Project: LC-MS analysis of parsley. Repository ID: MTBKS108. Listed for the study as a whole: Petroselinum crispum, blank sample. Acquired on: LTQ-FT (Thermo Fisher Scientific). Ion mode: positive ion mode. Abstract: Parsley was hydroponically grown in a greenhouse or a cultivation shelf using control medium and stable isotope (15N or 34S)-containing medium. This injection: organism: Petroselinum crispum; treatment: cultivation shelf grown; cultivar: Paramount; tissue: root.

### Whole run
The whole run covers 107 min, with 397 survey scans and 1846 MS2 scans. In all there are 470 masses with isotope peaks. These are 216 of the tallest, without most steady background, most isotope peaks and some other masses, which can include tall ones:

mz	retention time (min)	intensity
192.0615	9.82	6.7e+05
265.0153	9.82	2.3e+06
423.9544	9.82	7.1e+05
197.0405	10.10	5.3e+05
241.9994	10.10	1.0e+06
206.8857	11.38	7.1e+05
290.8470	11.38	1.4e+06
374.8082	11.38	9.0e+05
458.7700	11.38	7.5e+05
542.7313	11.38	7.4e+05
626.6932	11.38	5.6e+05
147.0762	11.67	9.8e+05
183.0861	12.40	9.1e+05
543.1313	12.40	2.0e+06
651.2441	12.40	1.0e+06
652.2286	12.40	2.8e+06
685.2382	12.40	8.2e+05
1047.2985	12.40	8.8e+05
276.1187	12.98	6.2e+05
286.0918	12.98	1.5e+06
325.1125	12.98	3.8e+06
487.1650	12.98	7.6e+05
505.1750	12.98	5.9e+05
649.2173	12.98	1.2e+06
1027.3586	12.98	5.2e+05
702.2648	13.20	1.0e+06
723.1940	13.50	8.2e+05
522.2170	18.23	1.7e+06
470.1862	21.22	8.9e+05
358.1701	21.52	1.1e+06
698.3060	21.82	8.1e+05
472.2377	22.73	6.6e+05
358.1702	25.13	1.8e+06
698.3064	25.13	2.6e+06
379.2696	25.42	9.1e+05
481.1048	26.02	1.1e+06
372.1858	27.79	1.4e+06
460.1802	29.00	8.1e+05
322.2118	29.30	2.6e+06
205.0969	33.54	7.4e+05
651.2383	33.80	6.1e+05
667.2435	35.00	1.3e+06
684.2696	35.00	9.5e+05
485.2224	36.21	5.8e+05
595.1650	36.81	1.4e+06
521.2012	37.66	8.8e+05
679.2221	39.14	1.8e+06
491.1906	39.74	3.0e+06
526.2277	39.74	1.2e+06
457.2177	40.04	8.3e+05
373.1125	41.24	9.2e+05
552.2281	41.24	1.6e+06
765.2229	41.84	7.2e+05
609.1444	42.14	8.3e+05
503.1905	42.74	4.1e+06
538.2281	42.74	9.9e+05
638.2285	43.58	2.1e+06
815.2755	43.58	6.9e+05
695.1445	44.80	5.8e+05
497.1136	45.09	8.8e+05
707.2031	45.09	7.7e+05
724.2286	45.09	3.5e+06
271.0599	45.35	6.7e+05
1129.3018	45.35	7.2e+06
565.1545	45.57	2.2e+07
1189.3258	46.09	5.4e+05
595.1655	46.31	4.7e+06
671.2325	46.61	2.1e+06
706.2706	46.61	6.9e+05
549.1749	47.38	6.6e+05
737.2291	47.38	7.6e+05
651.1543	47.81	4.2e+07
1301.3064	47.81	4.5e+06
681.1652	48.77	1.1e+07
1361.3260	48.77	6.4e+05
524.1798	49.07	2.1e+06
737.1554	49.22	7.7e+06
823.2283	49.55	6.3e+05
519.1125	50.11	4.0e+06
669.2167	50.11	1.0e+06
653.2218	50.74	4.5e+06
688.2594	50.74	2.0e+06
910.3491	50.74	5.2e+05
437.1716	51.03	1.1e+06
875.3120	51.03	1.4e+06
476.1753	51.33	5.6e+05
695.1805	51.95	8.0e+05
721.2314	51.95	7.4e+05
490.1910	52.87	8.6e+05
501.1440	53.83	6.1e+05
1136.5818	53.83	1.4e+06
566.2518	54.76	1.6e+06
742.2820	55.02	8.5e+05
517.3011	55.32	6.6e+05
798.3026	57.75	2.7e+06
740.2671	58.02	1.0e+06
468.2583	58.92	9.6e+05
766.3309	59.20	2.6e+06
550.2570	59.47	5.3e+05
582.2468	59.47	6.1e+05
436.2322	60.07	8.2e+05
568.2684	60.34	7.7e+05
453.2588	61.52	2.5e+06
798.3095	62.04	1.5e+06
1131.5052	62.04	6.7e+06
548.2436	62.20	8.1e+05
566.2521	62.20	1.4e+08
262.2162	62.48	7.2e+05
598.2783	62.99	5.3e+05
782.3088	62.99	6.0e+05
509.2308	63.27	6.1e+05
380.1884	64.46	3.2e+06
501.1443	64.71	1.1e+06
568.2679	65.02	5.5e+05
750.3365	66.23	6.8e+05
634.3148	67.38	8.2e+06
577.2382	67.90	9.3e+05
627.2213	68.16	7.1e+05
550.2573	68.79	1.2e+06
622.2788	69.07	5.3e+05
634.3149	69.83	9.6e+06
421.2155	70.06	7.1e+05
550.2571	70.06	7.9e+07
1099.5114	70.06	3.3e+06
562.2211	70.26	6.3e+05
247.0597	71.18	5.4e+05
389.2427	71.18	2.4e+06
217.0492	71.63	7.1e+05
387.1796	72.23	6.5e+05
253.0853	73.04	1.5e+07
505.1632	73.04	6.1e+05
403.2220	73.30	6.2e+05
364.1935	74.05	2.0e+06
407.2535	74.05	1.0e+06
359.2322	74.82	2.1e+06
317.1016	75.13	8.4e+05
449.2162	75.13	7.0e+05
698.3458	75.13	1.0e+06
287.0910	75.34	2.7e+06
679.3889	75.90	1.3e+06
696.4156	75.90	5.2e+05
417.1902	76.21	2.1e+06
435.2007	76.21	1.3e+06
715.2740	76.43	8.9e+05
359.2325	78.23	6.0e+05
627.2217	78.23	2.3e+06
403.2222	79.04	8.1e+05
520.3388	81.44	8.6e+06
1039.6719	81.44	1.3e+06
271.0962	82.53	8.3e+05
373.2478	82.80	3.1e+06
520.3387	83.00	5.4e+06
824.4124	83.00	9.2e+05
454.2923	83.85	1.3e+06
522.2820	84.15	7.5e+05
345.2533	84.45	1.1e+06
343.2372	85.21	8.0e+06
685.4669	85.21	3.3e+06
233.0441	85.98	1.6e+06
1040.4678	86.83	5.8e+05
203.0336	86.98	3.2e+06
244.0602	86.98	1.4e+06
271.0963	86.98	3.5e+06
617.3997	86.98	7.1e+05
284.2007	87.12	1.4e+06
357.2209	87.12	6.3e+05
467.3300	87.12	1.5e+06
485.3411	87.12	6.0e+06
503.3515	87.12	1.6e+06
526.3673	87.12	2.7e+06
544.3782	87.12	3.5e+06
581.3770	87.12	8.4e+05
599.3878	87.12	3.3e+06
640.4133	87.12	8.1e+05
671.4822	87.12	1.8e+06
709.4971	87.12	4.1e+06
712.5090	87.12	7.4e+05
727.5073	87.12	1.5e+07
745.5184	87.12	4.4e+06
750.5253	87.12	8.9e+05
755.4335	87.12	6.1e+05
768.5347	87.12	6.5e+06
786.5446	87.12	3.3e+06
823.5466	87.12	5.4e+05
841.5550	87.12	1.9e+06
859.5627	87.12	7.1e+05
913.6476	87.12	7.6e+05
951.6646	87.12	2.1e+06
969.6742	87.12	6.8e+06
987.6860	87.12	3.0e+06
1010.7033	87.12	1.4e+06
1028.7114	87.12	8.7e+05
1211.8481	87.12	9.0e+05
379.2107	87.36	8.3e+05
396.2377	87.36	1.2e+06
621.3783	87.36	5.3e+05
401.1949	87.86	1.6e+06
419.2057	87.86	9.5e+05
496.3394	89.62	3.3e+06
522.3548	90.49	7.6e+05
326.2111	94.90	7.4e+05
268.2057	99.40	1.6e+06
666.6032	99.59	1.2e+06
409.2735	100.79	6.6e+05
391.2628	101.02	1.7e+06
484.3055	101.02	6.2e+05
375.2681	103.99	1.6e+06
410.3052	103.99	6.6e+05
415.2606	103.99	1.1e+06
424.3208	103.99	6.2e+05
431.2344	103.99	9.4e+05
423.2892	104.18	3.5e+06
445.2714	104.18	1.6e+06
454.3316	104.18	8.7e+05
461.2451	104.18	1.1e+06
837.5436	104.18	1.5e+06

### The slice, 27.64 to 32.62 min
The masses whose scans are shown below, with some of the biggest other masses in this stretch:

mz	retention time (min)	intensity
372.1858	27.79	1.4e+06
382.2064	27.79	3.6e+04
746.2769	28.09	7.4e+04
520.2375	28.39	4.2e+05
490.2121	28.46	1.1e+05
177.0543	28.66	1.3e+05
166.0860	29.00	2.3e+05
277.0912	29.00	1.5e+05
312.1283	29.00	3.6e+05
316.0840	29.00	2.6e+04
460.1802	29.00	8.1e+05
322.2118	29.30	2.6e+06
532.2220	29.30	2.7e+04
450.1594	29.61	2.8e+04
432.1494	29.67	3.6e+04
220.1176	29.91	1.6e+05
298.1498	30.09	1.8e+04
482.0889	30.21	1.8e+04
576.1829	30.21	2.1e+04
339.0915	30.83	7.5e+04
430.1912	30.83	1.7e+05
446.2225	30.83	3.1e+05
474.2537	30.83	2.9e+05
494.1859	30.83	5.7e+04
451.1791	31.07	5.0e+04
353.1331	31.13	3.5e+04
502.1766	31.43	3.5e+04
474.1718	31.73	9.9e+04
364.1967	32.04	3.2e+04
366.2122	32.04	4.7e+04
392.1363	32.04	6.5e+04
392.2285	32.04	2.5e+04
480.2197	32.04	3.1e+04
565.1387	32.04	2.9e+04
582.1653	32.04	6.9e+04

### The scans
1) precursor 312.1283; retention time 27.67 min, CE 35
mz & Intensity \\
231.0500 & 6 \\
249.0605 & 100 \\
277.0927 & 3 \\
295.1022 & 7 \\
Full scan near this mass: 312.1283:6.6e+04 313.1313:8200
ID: Best ion formula, uncertain: C11H22NO9+. (p = 0.58)

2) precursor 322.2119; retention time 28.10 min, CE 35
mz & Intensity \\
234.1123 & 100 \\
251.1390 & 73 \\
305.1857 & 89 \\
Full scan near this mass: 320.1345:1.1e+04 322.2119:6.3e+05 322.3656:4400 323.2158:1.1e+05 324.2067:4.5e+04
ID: C17H28N3O3+; most likely C17H27N3O3 as [M+H]+. No structure assigned. (p = 0.98)

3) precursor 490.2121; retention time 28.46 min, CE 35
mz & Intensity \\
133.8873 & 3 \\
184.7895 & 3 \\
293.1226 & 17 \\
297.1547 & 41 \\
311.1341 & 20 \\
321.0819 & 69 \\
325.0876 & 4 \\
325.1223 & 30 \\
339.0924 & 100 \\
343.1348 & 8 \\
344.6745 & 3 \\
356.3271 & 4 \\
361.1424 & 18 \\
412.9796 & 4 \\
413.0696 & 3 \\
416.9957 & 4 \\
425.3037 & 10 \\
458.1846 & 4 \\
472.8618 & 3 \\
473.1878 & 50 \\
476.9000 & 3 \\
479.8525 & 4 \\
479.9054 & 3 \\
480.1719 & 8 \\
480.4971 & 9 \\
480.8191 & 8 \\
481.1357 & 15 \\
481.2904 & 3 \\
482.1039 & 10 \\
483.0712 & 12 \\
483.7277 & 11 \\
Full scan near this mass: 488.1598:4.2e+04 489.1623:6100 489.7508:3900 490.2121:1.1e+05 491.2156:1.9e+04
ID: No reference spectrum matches. No formula scored well.

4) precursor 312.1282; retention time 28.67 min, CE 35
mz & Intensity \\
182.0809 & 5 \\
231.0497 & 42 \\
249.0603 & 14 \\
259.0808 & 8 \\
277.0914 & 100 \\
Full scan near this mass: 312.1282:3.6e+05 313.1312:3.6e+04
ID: C11H22NO9+; most likely C11H18O9 as [M+NH4]+. No structure assigned. (p = 0.94)

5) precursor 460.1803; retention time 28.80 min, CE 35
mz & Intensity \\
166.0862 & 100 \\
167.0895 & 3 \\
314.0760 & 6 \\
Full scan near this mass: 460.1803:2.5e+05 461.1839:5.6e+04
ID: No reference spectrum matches. No formula scored well.

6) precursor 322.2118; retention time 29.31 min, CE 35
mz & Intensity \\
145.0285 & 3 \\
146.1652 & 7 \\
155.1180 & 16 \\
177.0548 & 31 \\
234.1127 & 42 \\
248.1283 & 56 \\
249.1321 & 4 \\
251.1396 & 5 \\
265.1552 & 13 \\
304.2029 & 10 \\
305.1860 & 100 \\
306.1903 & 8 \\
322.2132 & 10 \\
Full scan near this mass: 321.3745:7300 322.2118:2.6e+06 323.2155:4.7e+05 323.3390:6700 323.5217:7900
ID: Assigned product ions: 305.1860 C17H25N2O3+, 248.1283 C14H18NO3+. C17H28N3O3+; most likely C17H27N3O3 as [M+H]+. No structure assigned. (p = 0.96)

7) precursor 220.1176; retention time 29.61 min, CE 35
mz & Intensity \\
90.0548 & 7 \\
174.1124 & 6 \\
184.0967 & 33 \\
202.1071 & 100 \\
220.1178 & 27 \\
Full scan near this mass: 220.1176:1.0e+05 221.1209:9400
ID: [M+H]+ of C9H17NO5; best candidate, uncertain: pantothenic acid, CC(C)(CO)C(O)C(=O)NCCC(=O)O. (p = 0.60). Likely class: Organooxygen compounds.
Ranked candidates for C9H17NO5 [M+H]+: 60% pantothenic acid, CC(C)(CO)C(O)C(=O)NCCC(=O)O | 3% CC(C)(CO)C(O)C(=O)OCCC(N)=O | 37% something else

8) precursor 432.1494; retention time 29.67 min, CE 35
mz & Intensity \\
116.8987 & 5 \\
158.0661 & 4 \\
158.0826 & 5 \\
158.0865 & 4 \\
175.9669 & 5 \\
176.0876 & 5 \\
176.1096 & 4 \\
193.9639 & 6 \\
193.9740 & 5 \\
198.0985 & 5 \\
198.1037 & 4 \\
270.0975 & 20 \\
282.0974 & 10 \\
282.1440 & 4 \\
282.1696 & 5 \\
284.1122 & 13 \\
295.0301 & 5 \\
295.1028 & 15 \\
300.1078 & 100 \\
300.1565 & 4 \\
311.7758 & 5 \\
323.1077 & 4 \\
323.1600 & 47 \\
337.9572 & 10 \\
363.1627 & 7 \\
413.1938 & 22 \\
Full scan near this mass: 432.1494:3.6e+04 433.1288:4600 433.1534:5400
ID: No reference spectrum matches. No formula scored well. Neutral losses: C5H8O4 to 300.1078, C6H10O5 to 270.0975.

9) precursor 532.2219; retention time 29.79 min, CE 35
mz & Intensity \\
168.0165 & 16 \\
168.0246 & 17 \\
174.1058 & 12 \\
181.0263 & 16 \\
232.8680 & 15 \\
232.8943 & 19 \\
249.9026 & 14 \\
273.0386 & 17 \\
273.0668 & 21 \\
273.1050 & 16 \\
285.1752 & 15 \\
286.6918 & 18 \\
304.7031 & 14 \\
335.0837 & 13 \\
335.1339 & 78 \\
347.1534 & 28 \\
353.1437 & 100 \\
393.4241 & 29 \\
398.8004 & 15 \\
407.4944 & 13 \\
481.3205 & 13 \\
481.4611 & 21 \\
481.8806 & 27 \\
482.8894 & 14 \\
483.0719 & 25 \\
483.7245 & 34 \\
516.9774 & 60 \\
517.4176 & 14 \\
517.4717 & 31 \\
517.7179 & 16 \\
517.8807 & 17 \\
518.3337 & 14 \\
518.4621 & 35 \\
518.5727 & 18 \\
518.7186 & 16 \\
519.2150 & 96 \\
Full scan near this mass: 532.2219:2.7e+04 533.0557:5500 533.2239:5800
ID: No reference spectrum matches. Ranked ion formulas (unconfirmed): C24H40NO8P2+, score 0.24.

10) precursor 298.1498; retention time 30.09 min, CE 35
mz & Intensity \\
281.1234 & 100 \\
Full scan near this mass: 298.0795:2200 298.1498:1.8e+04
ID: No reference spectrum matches. Ranked ion formulas (unconfirmed): C11H24NO8+, score 0.23. Neutral losses: NH3 to 281.1234.

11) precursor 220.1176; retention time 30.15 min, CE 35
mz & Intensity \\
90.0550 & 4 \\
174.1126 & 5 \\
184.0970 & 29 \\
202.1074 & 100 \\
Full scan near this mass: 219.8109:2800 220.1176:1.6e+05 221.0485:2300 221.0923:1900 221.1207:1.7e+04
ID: [M+H]+ of C9H17NO5; best candidate, uncertain: pantothenic acid, CC(C)(CO)C(O)C(=O)NCCC(=O)O. (p = 0.60). Likely class: Organooxygen compounds.
Ranked candidates for C9H17NO5 [M+H]+: 60% pantothenic acid, CC(C)(CO)C(O)C(=O)NCCC(=O)O | 3% CC(C)(CO)C(O)C(=O)OCCC(N)=O | 37% something else

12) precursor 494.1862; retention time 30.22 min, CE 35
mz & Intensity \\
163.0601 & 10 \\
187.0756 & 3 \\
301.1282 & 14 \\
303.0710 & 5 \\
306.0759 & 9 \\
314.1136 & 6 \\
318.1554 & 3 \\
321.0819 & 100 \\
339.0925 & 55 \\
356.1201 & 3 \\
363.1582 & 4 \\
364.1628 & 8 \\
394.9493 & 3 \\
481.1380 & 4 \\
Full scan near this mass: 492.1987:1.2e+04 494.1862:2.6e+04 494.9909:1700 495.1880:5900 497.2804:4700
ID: Peaks explained: 339.0925 C12H19O11+, 321.0819 C12H17O10+, 301.1282 C14H21O7+, 163.0601 C6H11O5+. C20H32NO13+; most likely C20H28O13 as [M+NH4]+. No structure assigned. (p = 0.96) Likely class: Organooxygen compounds.

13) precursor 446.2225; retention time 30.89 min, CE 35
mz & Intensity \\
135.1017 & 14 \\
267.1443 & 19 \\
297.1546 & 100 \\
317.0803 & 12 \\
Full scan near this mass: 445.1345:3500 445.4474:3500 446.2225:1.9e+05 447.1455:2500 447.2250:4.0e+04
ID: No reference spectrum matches. Ranked ion formulas (unconfirmed): C17H36NO12+, score 0.82. If right, neutral C17H32O12, [M+NH4]+.

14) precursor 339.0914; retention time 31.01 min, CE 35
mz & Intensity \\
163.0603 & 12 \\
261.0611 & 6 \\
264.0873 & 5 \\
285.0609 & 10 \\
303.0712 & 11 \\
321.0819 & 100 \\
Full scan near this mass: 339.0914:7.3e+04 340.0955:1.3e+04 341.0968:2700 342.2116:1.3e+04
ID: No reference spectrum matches. Ranked ion formulas (unconfirmed): C12H19O11+, score 0.91. If right, neutral C12H18O11, [M+H]+. If C12H19O11+: assigned product ions: 321.0819 C12H17O10+, 303.0712 C12H15O9+, 285.0609 C12H13O8+, 163.0603 C6H11O5+. Neutral losses: H2O to 321.0819, 2 H2O to 303.0712, C6H8O6 to 163.0603.

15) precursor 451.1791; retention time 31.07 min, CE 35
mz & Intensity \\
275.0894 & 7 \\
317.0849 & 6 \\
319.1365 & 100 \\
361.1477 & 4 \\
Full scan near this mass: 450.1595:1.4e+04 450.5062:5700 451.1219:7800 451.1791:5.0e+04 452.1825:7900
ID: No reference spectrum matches. Ranked ion formulas (unconfirmed): C18H28N4NaO8+, score 0.42; C24H27N4O3S+, score 0.09. Neutral losses: C5H8O4 to 319.1365.

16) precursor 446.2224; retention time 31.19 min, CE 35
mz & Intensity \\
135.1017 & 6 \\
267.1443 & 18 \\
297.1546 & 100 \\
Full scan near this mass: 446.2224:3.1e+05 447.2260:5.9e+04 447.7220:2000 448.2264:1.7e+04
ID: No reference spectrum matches. Ranked ion formulas (unconfirmed): C17H36NO12+, score 0.87. If right, neutral C17H32O12, [M+NH4]+.

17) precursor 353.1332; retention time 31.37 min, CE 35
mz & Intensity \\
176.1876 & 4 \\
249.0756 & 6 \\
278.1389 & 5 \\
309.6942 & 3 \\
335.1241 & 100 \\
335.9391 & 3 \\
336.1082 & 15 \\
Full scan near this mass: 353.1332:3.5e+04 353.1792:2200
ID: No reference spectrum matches. Ranked ion formulas (unconfirmed): C16H21N2O7+, score 0.76. If right, neutral C16H20N2O7, [M+H]+.

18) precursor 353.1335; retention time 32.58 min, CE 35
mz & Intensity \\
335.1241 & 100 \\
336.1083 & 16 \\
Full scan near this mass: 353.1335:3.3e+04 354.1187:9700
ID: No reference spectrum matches. Ranked ion formulas (unconfirmed): C16H21N2O7+, score 0.79. If C16H21N2O7+: assigned ions: 336.1083 C16H18NO7+, 335.1241 C16H19N2O6+. Neutral losses: NH3 to 336.1083, H2O to 335.1241.

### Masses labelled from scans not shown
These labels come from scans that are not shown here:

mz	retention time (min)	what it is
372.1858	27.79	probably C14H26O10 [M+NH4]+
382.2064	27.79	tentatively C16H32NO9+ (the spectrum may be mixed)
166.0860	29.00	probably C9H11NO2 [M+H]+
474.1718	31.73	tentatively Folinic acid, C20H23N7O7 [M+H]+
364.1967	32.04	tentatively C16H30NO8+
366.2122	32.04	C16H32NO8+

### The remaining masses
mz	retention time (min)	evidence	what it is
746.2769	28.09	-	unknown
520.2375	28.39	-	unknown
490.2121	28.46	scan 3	unknown
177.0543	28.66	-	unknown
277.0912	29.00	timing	probably [M+H-H2O]+ of the molecule that gives 312.1283 (C11H18O9)
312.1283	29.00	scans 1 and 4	probably C11H18O9 [M+NH4]+
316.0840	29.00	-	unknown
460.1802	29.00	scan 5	unknown
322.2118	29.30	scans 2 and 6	probably C17H27N3O3 [M+H]+
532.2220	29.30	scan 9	unknown
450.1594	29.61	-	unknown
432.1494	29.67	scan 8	unknown
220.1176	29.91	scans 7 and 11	tentatively pantothenic acid, C9H17NO5 [M+H]+
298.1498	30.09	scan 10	unknown
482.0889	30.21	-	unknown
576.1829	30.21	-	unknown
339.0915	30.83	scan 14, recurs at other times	unknown (perhaps background, or a peak's tail)
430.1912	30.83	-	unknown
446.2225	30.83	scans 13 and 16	unknown
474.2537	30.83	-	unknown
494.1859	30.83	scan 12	probably C20H28O13 [M+NH4]+
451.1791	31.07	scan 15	unknown
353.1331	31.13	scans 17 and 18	unknown
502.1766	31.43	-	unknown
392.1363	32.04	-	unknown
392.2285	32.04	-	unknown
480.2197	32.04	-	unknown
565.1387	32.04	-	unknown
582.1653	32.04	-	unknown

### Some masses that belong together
- At 29.00 min, 2 masses probably come from one molecule, C11H18O9: 312.1283 [M+NH4]+ and 277.0912 [M+H-H2O]+.